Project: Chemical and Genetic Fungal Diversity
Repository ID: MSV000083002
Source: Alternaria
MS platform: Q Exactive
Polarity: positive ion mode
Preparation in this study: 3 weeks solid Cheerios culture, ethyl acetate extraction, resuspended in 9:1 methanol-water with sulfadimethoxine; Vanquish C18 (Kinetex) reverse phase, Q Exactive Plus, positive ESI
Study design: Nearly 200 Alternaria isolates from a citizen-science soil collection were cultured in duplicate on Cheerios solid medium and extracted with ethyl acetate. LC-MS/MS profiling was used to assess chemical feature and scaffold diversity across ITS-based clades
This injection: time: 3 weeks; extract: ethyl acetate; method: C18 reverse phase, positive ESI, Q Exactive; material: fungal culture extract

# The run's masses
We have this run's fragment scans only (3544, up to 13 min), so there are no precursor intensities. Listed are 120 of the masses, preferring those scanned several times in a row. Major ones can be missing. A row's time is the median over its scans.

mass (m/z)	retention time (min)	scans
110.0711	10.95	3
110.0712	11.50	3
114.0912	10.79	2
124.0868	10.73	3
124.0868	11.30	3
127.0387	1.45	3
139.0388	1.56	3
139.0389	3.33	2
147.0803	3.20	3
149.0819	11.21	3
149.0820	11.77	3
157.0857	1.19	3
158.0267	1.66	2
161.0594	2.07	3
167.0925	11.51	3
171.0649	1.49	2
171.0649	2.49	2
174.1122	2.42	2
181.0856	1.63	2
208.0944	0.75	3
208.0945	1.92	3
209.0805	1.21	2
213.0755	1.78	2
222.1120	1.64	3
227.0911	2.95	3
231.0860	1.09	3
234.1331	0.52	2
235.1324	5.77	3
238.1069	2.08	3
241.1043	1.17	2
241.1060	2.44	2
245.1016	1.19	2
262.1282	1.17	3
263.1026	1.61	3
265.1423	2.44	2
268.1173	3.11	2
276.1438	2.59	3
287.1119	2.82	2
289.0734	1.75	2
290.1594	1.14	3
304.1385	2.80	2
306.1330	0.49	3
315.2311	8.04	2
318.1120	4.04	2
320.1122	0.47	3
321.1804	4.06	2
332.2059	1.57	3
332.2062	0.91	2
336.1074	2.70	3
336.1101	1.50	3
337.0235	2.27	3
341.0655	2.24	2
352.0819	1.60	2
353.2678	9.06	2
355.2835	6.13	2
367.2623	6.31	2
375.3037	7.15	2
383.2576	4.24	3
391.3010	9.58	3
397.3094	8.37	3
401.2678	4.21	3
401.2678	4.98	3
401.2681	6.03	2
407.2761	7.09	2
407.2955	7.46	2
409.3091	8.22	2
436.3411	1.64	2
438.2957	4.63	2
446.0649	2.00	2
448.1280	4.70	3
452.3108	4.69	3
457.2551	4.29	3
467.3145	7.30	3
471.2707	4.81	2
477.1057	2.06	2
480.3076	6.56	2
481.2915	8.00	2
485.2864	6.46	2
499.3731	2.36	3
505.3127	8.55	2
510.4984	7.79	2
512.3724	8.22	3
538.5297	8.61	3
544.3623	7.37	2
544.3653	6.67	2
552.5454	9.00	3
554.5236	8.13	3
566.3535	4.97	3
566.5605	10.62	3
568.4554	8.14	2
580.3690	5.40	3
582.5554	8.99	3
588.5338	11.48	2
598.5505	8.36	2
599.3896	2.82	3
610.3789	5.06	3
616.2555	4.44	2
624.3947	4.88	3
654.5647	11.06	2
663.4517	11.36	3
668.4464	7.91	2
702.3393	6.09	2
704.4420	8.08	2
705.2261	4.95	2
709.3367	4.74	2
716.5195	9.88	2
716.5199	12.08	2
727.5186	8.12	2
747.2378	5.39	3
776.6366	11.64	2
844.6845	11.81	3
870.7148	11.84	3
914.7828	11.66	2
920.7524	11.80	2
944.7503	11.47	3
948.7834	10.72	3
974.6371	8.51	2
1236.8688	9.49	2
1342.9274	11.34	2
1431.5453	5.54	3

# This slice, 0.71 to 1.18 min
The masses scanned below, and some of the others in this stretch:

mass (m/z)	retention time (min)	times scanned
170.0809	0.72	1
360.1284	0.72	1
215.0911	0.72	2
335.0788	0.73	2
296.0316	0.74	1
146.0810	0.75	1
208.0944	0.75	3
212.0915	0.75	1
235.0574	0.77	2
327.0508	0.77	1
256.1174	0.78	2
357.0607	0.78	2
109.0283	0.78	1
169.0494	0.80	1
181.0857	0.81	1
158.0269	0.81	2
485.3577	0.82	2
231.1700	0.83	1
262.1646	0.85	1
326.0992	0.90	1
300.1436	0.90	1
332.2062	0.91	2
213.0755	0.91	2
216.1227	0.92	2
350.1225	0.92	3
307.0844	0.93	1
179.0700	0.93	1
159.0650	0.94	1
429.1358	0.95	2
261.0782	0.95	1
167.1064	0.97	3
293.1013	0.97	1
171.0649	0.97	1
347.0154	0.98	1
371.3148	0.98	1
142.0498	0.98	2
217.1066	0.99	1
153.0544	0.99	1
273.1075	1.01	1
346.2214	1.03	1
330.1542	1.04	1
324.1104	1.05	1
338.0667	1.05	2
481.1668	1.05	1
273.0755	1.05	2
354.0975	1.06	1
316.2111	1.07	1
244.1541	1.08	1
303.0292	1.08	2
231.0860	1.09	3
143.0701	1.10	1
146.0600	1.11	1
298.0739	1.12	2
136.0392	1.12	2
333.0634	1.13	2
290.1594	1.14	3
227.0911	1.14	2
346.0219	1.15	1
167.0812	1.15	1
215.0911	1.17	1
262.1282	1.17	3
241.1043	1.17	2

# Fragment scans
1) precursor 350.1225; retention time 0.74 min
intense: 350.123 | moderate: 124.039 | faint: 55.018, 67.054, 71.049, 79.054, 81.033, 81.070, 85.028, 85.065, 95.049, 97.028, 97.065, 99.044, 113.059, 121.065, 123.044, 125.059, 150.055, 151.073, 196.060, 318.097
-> Best ion formula, uncertain: C17H20NO7+. Confidence 0.63.
Peak assignments:
- m/z 55.018 C3H3O+
- m/z 67.054 C5H7+
- m/z 71.049 C4H7O+
- m/z 79.054 C6H7+
- m/z 81.033 C5H5O+
- m/z 81.070 C6H9+
- m/z 85.028 C4H5O2+
- m/z 85.065 C5H9O+
- m/z 95.049 C6H7O+
- m/z 97.028 C5H5O2+
- m/z 97.065 C6H9O+
- m/z 99.044 C5H7O2+
- m/z 113.059 C6H9O2+
- m/z 121.065 C8H9O+
- m/z 123.044 C7H7O2+
- m/z 124.039 C6H6NO2+
- m/z 125.059 C7H9O2+
- m/z 150.055 C8H8NO2+
- m/z 196.060 C9H10NO4+
- m/z 318.097 C16H16NO6+ loss of CH4O
- m/z 350.123 C17H20NO7+ (precursor)

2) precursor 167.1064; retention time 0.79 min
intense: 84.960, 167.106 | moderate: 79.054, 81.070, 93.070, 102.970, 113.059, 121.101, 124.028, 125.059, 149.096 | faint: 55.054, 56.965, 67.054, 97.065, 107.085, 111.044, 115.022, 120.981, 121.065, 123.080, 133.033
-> Ion C10H15O2+, likely [M+H]+ of C10H14O2; structure open. Confidence 0.73.
Possible structures for C10H14O2 [M+H]+ (probability):
- Perillic acid, C=C(C)C1CC=C(C(=O)O)CC1 (0.20)
- myrtenic acid, CC1(C)C2CC=C(C(=O)O)C1C2 (0.06)
- not listed (0.74)
Peak assignments:
- m/z 55.054 C4H7+
- m/z 67.054 C5H7+
- m/z 79.054 C6H7+ loss of C4H8O2
- m/z 81.070 C6H9+ loss of C4H6O2
- m/z 93.070 C7H9+ loss of C3H6O2
- m/z 97.065 C6H9O+ loss of C4H6O
- m/z 107.085 C8H11+ loss of C2H4O2
- m/z 111.044 C6H7O2+ loss of C4H8
- m/z 113.059 C6H9O2+ loss of C4H6
- m/z 121.065 C8H9O+ loss of C2H6O
- m/z 123.080 C8H11O+ loss of C2H4O
- m/z 125.059 C7H9O2+ loss of C3H6
- m/z 149.096 C10H13O+ loss of H2O
- m/z 167.106 C10H15O2+ (precursor)

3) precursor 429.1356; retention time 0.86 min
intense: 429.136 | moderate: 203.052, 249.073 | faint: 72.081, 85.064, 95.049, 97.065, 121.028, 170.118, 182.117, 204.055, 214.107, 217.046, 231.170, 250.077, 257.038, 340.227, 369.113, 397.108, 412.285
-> Ion C17H26NaO11+, likely [M+Na]+ of C17H26O11; structure open. Confidence 0.98.
Peak assignments:
- m/z 85.064 C5H9O+
- m/z 95.049 C6H7O+
- m/z 97.065 C6H9O+
- m/z 121.028 C7H5O2+
- m/z 203.052 C6H12NaO6+
- m/z 217.046 C10H10NaO4+
- m/z 249.073 C11H14NaO5+
- m/z 429.136 C17H26NaO11+ (precursor)

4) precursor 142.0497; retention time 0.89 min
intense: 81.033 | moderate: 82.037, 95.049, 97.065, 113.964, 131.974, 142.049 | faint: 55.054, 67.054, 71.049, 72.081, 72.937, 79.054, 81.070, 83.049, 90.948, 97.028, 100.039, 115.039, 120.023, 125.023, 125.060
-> The ion is C6H8NO3+. A better scan would help confirm this.

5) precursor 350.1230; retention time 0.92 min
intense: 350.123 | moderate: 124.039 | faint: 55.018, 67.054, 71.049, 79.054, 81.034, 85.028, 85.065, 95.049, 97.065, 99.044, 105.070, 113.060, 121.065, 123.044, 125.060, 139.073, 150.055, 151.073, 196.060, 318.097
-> Best ion formula, uncertain: C17H20NO7+. Confidence 0.63.
Peak assignments:
- m/z 55.018 C3H3O+
- m/z 67.054 C5H7+
- m/z 71.049 C4H7O+
- m/z 79.054 C6H7+
- m/z 81.034 C5H5O+
- m/z 85.028 C4H5O2+
- m/z 85.065 C5H9O+
- m/z 95.049 C6H7O+
- m/z 97.065 C6H9O+
- m/z 99.044 C5H7O2+
- m/z 105.070 C8H9+
- m/z 113.060 C6H9O2+
- m/z 121.065 C8H9O+
- m/z 123.044 C7H7O2+
- m/z 124.039 C6H6NO2+
- m/z 125.060 C7H9O2+
- m/z 150.055 C8H8NO2+
- m/z 196.060 C9H10NO4+
- m/z 318.097 C16H16NO6+ loss of CH4O
- m/z 350.123 C17H20NO7+ (precursor)

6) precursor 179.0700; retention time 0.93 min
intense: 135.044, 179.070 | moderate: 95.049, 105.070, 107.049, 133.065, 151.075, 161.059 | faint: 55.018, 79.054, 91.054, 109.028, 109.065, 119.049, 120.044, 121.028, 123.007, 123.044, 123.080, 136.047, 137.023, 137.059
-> The ion is C10H11O3+. Confidence 1.00.
Peak assignments:
- m/z 55.018 C3H3O+
- m/z 79.054 C6H7+
- m/z 91.054 C7H7+ loss of C3H4O3
- m/z 95.049 C6H7O+ loss of C4H4O2
- m/z 105.070 C8H9+ loss of C2H2O3
- m/z 107.049 C7H7O+ loss of C3H4O2
- m/z 109.028 C6H5O2+ loss of C4H6O
- m/z 109.065 C7H9O+ loss of C3H2O2
- m/z 119.049 C8H7O+ loss of C2H4O2
- m/z 121.028 C7H5O2+ loss of C3H6O
- m/z 123.044 C7H7O2+ loss of C3H4O
- m/z 123.080 C8H11O+ loss of C2O2
- m/z 133.065 C9H9O+ loss of CH2O2
- m/z 135.044 C8H7O2+ loss of C2H4O
- m/z 137.023 C7H5O3+ loss of C3H6
- m/z 137.059 C8H9O2+ loss of C2H2O
- m/z 151.075 C9H11O2+ loss of CO
- m/z 161.059 C10H9O2+ loss of H2O
- m/z 179.070 C10H11O3+ (precursor)

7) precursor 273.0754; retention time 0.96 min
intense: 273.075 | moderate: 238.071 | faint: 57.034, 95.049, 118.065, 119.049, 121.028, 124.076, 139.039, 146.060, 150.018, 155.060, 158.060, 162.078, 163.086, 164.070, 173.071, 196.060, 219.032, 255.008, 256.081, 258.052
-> Best ion formula, uncertain: C15H13O5+. A better scan would help confirm this.

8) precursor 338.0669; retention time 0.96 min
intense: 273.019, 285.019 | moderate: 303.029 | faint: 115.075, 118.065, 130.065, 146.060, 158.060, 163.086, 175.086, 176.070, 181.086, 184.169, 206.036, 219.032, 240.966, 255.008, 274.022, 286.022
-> Ion C12H18Cl2N3O4+, likely [M+NH4]+ of C12H14Cl2N2O4; structure open. Confidence 0.86. Class: Benzene and substituted derivatives.
Possible structures for C12H14Cl2N2O4 [M+NH4]+ (probability):
- NC(=O)c1ccc(C(O)C(CO)NC(=O)C(Cl)Cl)cc1 (0.18)
- O=CNc1ccc(C(O)C(CO)NC(=O)C(Cl)Cl)cc1 (in silico) (0.12)
- not listed (0.70)
Peak assignments:
- m/z 115.075 C6H11O2+
- m/z 130.065 C9H8N+
- m/z 146.060 C9H8NO+
- m/z 158.060 C10H8NO+
- m/z 163.086 C9H11N2O+
- m/z 175.086 C10H11N2O+
- m/z 176.070 C10H10NO2+
- m/z 206.036 C11H9ClNO+
- m/z 219.032 C11H8ClN2O+
- m/z 255.008 C11H9Cl2N2O+
- m/z 273.019 C11H11Cl2N2O2+
- m/z 285.019 C12H11Cl2N2O2+ loss of 2 H2O + NH3
- m/z 303.029 C12H13Cl2N2O3+ loss of H2O + NH3

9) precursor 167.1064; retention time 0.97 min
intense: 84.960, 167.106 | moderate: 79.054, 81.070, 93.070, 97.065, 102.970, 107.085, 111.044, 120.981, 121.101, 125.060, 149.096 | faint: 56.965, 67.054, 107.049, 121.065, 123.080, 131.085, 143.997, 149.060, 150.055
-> Ion C10H15O2+, likely [M+H]+ of C10H14O2; structure open. Confidence 0.75.
Possible structures for C10H14O2 [M+H]+ (probability):
- Perillic acid, C=C(C)C1CC=C(C(=O)O)CC1 (0.20)
- myrtenic acid, CC1(C)C2CC=C(C(=O)O)C1C2 (0.06)
- not listed (0.74)
Peak assignments:
- m/z 67.054 C5H7+
- m/z 79.054 C6H7+ loss of C4H8O2
- m/z 81.070 C6H9+ loss of C4H6O2
- m/z 93.070 C7H9+ loss of C3H6O2
- m/z 97.065 C6H9O+ loss of C4H6O
- m/z 107.049 C7H7O+ loss of C3H8O
- m/z 107.085 C8H11+ loss of C2H4O2
- m/z 111.044 C6H7O2+ loss of C4H8
- m/z 121.065 C8H9O+ loss of C2H6O
- m/z 123.080 C8H11O+ loss of C2H4O
- m/z 125.060 C7H9O2+ loss of C3H6
- m/z 131.085 C10H11+ loss of 2 H2O
- m/z 149.096 C10H13O+ loss of H2O
- m/z 167.106 C10H15O2+ (precursor)

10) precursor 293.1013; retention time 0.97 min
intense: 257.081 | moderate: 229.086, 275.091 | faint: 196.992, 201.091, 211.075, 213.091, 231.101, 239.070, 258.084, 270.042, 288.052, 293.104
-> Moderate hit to Altenuene, COc1cc(O)c2c(c1)C1=CC(O)C(O)CC1(C)OC2=O; C15H16O6 as [M+H]+. The formula is firmer than the structure. Compound class: Organoheterocyclic compounds > Benzopyrans.
Peak assignments:
- m/z 213.091 C14H13O2+ loss of CH4O4
- m/z 229.086 C14H13O3+ loss of CH2O2 + H2O
- m/z 231.101 C14H15O3+ loss of CH2O3
- m/z 239.070 C15H11O3+ loss of 3 H2O
- m/z 257.081 C15H13O4+ loss of 2 H2O
- m/z 275.091 C15H15O5+ loss of H2O
- m/z 293.104 C15H17O6+ (precursor)

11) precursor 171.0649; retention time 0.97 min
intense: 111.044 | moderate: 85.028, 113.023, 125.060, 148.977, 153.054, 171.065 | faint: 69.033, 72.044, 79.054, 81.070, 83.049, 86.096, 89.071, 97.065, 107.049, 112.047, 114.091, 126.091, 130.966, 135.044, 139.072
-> Ion C8H11O4+, likely [M+H]+ of C8H10O4; structure open. Confidence 0.81.
Peak assignments:
- m/z 69.033 C4H5O+
- m/z 79.054 C6H7+ loss of C2H4O4
- m/z 81.070 C6H9+ loss of C2H2O4
- m/z 83.049 C5H7O+ loss of C3H4O3
- m/z 85.028 C4H5O2+ loss of C4H6O2
- m/z 97.065 C6H9O+ loss of C2H2O3
- m/z 107.049 C7H7O+ loss of CH2O2 + H2O
- m/z 111.044 C6H7O2+ loss of C2H4O2
- m/z 113.023 C5H5O3+ loss of C3H6O
- m/z 125.060 C7H9O2+ loss of CH2O2
- m/z 135.044 C8H7O2+ loss of 2 H2O
- m/z 153.054 C8H9O3+ loss of H2O
- m/z 171.065 C8H11O4+ (precursor)

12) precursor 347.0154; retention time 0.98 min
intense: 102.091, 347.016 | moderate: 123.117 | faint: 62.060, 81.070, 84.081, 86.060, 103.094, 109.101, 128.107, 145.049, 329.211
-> Small ions: 123.117 C9H15+, 102.091 C5H12NO+, 81.070 C6H9+, 62.060 C2H8NO+. No confident formula. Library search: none.

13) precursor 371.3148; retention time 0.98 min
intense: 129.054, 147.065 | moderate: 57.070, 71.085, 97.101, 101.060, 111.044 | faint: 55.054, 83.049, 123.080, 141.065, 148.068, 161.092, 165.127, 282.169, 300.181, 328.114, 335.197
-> Formula C22H42O4, ion [M+H]+. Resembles Di(2-ethylhexyl) adipate (CCCCC(CC)COC(=O)CCCCC(=O)OCC(CC)CCCC) but not peak for peak; possibly an isomer. Class: Lipids and lipid-like molecules / Fatty Acyls.
Peak assignments:
- m/z 55.054 C4H7+
- m/z 57.070 C4H9+
- m/z 71.085 C5H11+
- m/z 101.060 C5H9O2+
- m/z 111.044 C6H7O2+
- m/z 129.054 C6H9O3+
- m/z 147.065 C6H11O4+

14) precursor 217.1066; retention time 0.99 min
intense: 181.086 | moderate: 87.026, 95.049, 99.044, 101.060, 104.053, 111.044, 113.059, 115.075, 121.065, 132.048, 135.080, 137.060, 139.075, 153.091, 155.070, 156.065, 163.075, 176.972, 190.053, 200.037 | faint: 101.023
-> Ion C10H17O5+, likely [M+H]+ of C10H16O5; structure open. Confidence 0.96.
Peak assignments:
- m/z 95.049 C6H7O+
- m/z 99.044 C5H7O2+
- m/z 101.023 C4H5O3+
- m/z 101.060 C5H9O2+
- m/z 111.044 C6H7O2+
- m/z 113.059 C6H9O2+
- m/z 115.075 C6H11O2+
- m/z 121.065 C8H9O+
- m/z 135.080 C9H11O+
- m/z 137.060 C8H9O2+
- m/z 139.075 C8H11O2+ loss of C2H6O3
- m/z 153.091 C9H13O2+ loss of CH2O2 + H2O
- m/z 155.070 C8H11O3+ loss of C2H6O2
- m/z 163.075 C10H11O2+ loss of 3 H2O
- m/z 181.086 C10H13O3+ loss of 2 H2O

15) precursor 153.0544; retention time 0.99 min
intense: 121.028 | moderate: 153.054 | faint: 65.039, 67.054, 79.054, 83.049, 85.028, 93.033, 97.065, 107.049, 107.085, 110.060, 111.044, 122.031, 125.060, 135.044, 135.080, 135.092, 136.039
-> The ion is C8H9O3+. Confidence 1.00.
Peak assignments:
- m/z 65.039 C5H5+ loss of C3H4O3
- m/z 67.054 C5H7+ loss of C3H2O3
- m/z 79.054 C6H7+ loss of C2H2O3
- m/z 85.028 C4H5O2+ loss of C4H4O
- m/z 93.033 C6H5O+ loss of C2H4O2
- m/z 97.065 C6H9O+ loss of C2O2
- m/z 107.049 C7H7O+ loss of CH2O2
- m/z 111.044 C6H7O2+ loss of C2H2O
- m/z 121.028 C7H5O2+ loss of CH4O
- m/z 125.060 C7H9O2+ loss of CO
- m/z 135.044 C8H7O2+ loss of H2O
- m/z 153.054 C8H9O3+ (precursor)

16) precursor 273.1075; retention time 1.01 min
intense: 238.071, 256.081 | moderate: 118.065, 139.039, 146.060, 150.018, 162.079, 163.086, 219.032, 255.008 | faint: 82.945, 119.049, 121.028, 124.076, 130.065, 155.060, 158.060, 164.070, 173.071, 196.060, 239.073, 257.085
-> The ion is C11H17N2O6+. Confidence 1.00.
Peak assignments:
- m/z 118.065 C8H8N+
- m/z 119.049 C8H7O+
- m/z 121.028 C7H5O2+
- m/z 124.076 C7H10NO+
- m/z 130.065 C9H8N+
- m/z 139.039 C7H7O3+
- m/z 146.060 C9H8NO+
- m/z 150.018 C7H4NO3+
- m/z 155.060 C10H7N2+
- m/z 158.060 C10H8NO+
- m/z 162.079 C9H10N2O+•
- m/z 163.086 C9H11N2O+
- m/z 164.070 C9H10NO2+
- m/z 173.071 C10H9N2O+
- m/z 196.060 C9H10NO4+ loss of C2H7NO2
- m/z 238.071 C11H12NO5+ loss of H2O + NH3
- m/z 256.081 C11H14NO6+ loss of NH3

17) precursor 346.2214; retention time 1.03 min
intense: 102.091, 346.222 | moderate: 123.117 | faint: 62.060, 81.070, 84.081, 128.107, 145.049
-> Ion C17H32NO6+, likely [M+H]+ of C17H31NO6; structure open. Confidence 0.99.
Possible structures for C17H31NO6 [M+H]+ (probability):
- CC1(C)CC(OC(=O)CCC(=O)OCCO)CC(C)(C)N1CCO (in silico) (0.16)
- CC1(C)CC(OCCOC(=O)CCC(=O)O)CC(C)(C)N1CCO (in silico) (0.05)
- not listed (0.79)
Peak assignments:
- m/z 62.060 C2H8NO+
- m/z 81.070 C6H9+
- m/z 102.091 C5H12NO+
- m/z 123.117 C9H15+
- m/z 145.049 C6H9O4+
- m/z 346.222 C17H32NO6+ (precursor)

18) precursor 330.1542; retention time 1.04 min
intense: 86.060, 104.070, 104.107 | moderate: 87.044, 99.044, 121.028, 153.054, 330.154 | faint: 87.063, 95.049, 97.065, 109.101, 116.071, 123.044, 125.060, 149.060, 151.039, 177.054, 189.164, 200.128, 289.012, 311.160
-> Best ion formula, uncertain: C15H24NO7+. Confidence 0.76.
Peak assignments:
- m/z 86.060 C4H8NO+
- m/z 87.044 C4H7O2+
- m/z 95.049 C6H7O+
- m/z 97.065 C6H9O+
- m/z 99.044 C5H7O2+
- m/z 104.070 C4H10NO2+
- m/z 104.107 C5H14NO+
- m/z 109.101 C8H13+
- m/z 116.071 C5H10NO2+
- m/z 121.028 C7H5O2+
- m/z 123.044 C7H7O2+
- m/z 151.039 C8H7O3+
- m/z 153.054 C8H9O3+
- m/z 177.054 C10H9O3+
- m/z 189.164 C14H21+
- m/z 200.128 C10H18NO3+
- m/z 330.154 C15H24NO7+ (precursor)

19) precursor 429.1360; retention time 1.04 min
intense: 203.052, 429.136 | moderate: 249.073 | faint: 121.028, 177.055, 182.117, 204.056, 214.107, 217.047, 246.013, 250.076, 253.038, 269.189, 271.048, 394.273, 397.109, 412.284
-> Ion C17H26NaO11+, likely [M+Na]+ of C17H26O11; structure open. Confidence 0.99.
Peak assignments:
- m/z 121.028 C7H5O2+
- m/z 203.052 C6H12NaO6+
- m/z 217.047 C10H10NaO4+
- m/z 249.073 C11H14NaO5+
- m/z 397.109 C16H22NaO10+ loss of CH4O
- m/z 429.136 C17H26NaO11+ (precursor)

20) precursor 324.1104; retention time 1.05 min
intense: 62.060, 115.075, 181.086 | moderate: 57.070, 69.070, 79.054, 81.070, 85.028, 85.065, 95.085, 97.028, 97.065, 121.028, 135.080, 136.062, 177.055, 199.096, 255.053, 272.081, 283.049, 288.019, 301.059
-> Candidate ion formulas, none certain: C12H22NO7S+ 0.79. Assuming C12H22NO7S+: assigned ions: 255.053 C8H15O7S+, 199.096 C10H15O4+, 181.086 C10H13O3+, 177.055 C10H9O3+, 135.080 C9H11O+, 121.028 C7H5O2+, 115.075 C6H11O2+, 97.065 C6H9O+, 97.028 C5H5O2+, 95.085 C7H11+, 85.065 C5H9O+, 85.028 C4H5O2+, 81.070 C6H9+, 79.054 C6H7+, 69.070 C5H9+, 62.060 C2H8NO+, 57.070 C4H9+. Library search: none.

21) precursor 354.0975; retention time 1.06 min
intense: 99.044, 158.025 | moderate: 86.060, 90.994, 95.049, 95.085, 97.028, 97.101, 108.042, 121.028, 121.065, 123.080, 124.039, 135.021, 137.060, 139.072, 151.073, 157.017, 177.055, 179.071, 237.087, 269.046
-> Small ions: 124.039 C6H6NO2+, 123.080 C8H11O+, 121.065 C8H9O+, 99.044 C5H7O2+, 97.101 C7H13+, 97.028 C5H5O2+, 95.085 C7H11+, 95.049 C6H7O+, 86.060 C4H8NO+. No confident formula. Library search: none.

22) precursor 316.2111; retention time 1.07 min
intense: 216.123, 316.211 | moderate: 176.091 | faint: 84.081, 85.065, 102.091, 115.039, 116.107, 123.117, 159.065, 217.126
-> Tentatively COC(=O)CCC(=O)OCCN1C(C)(C)CC(O)CC1(C)C (C16H29NO5, [M+H]+). Confidence 0.66.
Possible structures for C16H29NO5 [M+H]+ (probability):
- COC(=O)CCC(=O)OCCN1C(C)(C)CC(O)CC1(C)C (0.66)
- C=C(CC(=O)OC)OOCCN1C(C)(C)CC(O)CC1(C)C (0.06)
- COC(=O)CCC(=O)OCCN1C(C)(C)CCC(O)C1(C)C (0.03)
- not listed (0.25)
Peak assignments:
- m/z 85.065 C5H9O+
- m/z 102.091 C5H12NO+
- m/z 115.039 C5H7O3+
- m/z 116.107 C6H14NO+
- m/z 123.117 C9H15+
- m/z 159.065 C7H11O4+
- m/z 176.091 C7H14NO4+
- m/z 216.123 C10H18NO4+
- m/z 316.211 C16H30NO5+ (precursor)

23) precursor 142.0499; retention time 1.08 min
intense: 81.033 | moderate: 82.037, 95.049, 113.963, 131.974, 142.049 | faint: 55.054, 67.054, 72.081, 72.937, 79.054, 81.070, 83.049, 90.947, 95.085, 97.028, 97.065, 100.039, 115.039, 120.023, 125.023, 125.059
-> Best ion formula, uncertain: C6H8NO3+. A better scan would help confirm this.

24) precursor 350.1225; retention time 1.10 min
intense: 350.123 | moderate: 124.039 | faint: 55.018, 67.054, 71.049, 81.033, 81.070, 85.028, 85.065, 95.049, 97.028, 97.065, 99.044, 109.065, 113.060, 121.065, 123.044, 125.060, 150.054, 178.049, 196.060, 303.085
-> Best ion formula, uncertain: C17H20NO7+. Confidence 0.63.
Peak assignments:
- m/z 55.018 C3H3O+
- m/z 67.054 C5H7+
- m/z 71.049 C4H7O+
- m/z 81.033 C5H5O+
- m/z 81.070 C6H9+
- m/z 85.028 C4H5O2+
- m/z 85.065 C5H9O+
- m/z 95.049 C6H7O+
- m/z 97.028 C5H5O2+
- m/z 97.065 C6H9O+
- m/z 99.044 C5H7O2+
- m/z 109.065 C7H9O+
- m/z 113.060 C6H9O2+
- m/z 121.065 C8H9O+
- m/z 123.044 C7H7O2+
- m/z 124.039 C6H6NO2+
- m/z 125.060 C7H9O2+
- m/z 150.054 C8H8NO2+
- m/z 178.049 C9H8NO3+
- m/z 196.060 C9H10NO4+
- m/z 303.085 C16H15O6+ loss of CH5NO
- m/z 350.123 C17H20NO7+ (precursor)

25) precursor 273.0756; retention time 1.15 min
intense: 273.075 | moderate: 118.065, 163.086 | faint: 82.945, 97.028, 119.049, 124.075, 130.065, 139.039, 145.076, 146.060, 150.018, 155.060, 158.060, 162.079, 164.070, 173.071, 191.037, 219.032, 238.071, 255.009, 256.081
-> Likely calcium adduct ion: CaC9H17N2O5+. Confidence 0.50.

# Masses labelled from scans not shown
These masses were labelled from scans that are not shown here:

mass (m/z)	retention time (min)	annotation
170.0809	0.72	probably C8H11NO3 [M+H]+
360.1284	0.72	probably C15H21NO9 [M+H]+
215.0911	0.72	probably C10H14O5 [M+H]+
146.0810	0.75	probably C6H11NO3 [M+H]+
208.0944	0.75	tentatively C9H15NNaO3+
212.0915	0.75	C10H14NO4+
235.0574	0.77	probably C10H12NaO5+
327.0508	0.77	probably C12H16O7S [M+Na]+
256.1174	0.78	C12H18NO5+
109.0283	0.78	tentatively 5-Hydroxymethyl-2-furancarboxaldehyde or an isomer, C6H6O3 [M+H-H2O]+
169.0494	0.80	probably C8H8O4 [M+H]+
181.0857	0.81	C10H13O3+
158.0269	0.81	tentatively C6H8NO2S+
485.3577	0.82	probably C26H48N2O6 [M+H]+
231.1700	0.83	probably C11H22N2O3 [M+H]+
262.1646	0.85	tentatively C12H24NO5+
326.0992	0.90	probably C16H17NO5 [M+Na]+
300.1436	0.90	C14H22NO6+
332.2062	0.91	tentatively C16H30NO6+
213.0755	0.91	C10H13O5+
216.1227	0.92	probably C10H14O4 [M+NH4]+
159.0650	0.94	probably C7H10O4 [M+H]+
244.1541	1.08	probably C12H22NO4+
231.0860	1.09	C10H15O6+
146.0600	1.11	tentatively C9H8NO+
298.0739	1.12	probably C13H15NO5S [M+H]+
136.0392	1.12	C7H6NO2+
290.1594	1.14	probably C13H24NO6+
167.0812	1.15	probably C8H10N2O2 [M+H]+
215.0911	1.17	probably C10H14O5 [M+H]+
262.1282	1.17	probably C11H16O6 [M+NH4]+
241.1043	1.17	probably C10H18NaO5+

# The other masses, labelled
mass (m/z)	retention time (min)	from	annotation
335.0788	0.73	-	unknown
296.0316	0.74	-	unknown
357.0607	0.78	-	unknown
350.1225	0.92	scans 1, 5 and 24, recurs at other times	tentatively C17H20NO7+ (perhaps background, or a peak's tail)
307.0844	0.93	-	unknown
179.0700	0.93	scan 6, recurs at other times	C10H11O3+ (perhaps background, or a peak's tail)
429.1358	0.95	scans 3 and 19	probably C17H26O11 [M+Na]+
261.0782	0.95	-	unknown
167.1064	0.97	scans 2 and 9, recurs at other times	probably C10H14O2 [M+H]+ (perhaps background, or a peak's tail)
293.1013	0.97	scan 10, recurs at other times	tentatively Altenuene or an isomer, C15H16O6 [M+H]+ (perhaps background, or a peak's tail)
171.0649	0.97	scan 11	probably C8H10O4 [M+H]+
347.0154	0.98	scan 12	unknown
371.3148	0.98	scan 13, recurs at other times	tentatively Di(2-ethylhexyl) adipate or an isomer, C22H42O4 [M+H]+, usually a lab contaminant (perhaps background, or a peak's tail)
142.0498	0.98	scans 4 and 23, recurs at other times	probably C6H8NO3+ (perhaps background, or a peak's tail)
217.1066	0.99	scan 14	probably C10H16O5 [M+H]+
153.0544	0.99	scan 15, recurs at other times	C8H9O3+ (perhaps background, or a peak's tail)
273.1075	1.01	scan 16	C11H17N2O6+
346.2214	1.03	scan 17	probably C17H31NO6 [M+H]+
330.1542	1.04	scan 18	tentatively C15H24NO7+
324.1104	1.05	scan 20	unknown
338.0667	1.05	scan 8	probably C12H14Cl2N2O4 [M+NH4]+
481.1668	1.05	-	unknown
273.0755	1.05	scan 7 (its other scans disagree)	tentatively C15H13O5+
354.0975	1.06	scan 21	unknown
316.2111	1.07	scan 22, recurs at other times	tentatively COC(=O)CCC(=O)OCCN1C(C)(C)CC(O)CC1(C)C, C16H29NO5 [M+H]+, usually a lab contaminant (perhaps background, or a peak's tail)
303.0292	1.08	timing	probably [M+H-H2O]+ of the molecule that gives 338.0667 (C12H14Cl2N2O4)
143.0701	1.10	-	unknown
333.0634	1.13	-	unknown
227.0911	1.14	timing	probably [M+H-H2O]+ of the molecule that gives 262.1282 (C11H16O6)
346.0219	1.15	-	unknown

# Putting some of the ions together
- At 1.05 min, 2 masses probably come from one molecule, C12H14Cl2N2O4: 338.0667 [M+NH4]+ and 303.0292 [M+H-H2O]+.
- At 1.17 min, 2 masses probably come from one molecule, C11H16O6: 262.1282 [M+NH4]+ and 227.0911 [M+H-H2O]+.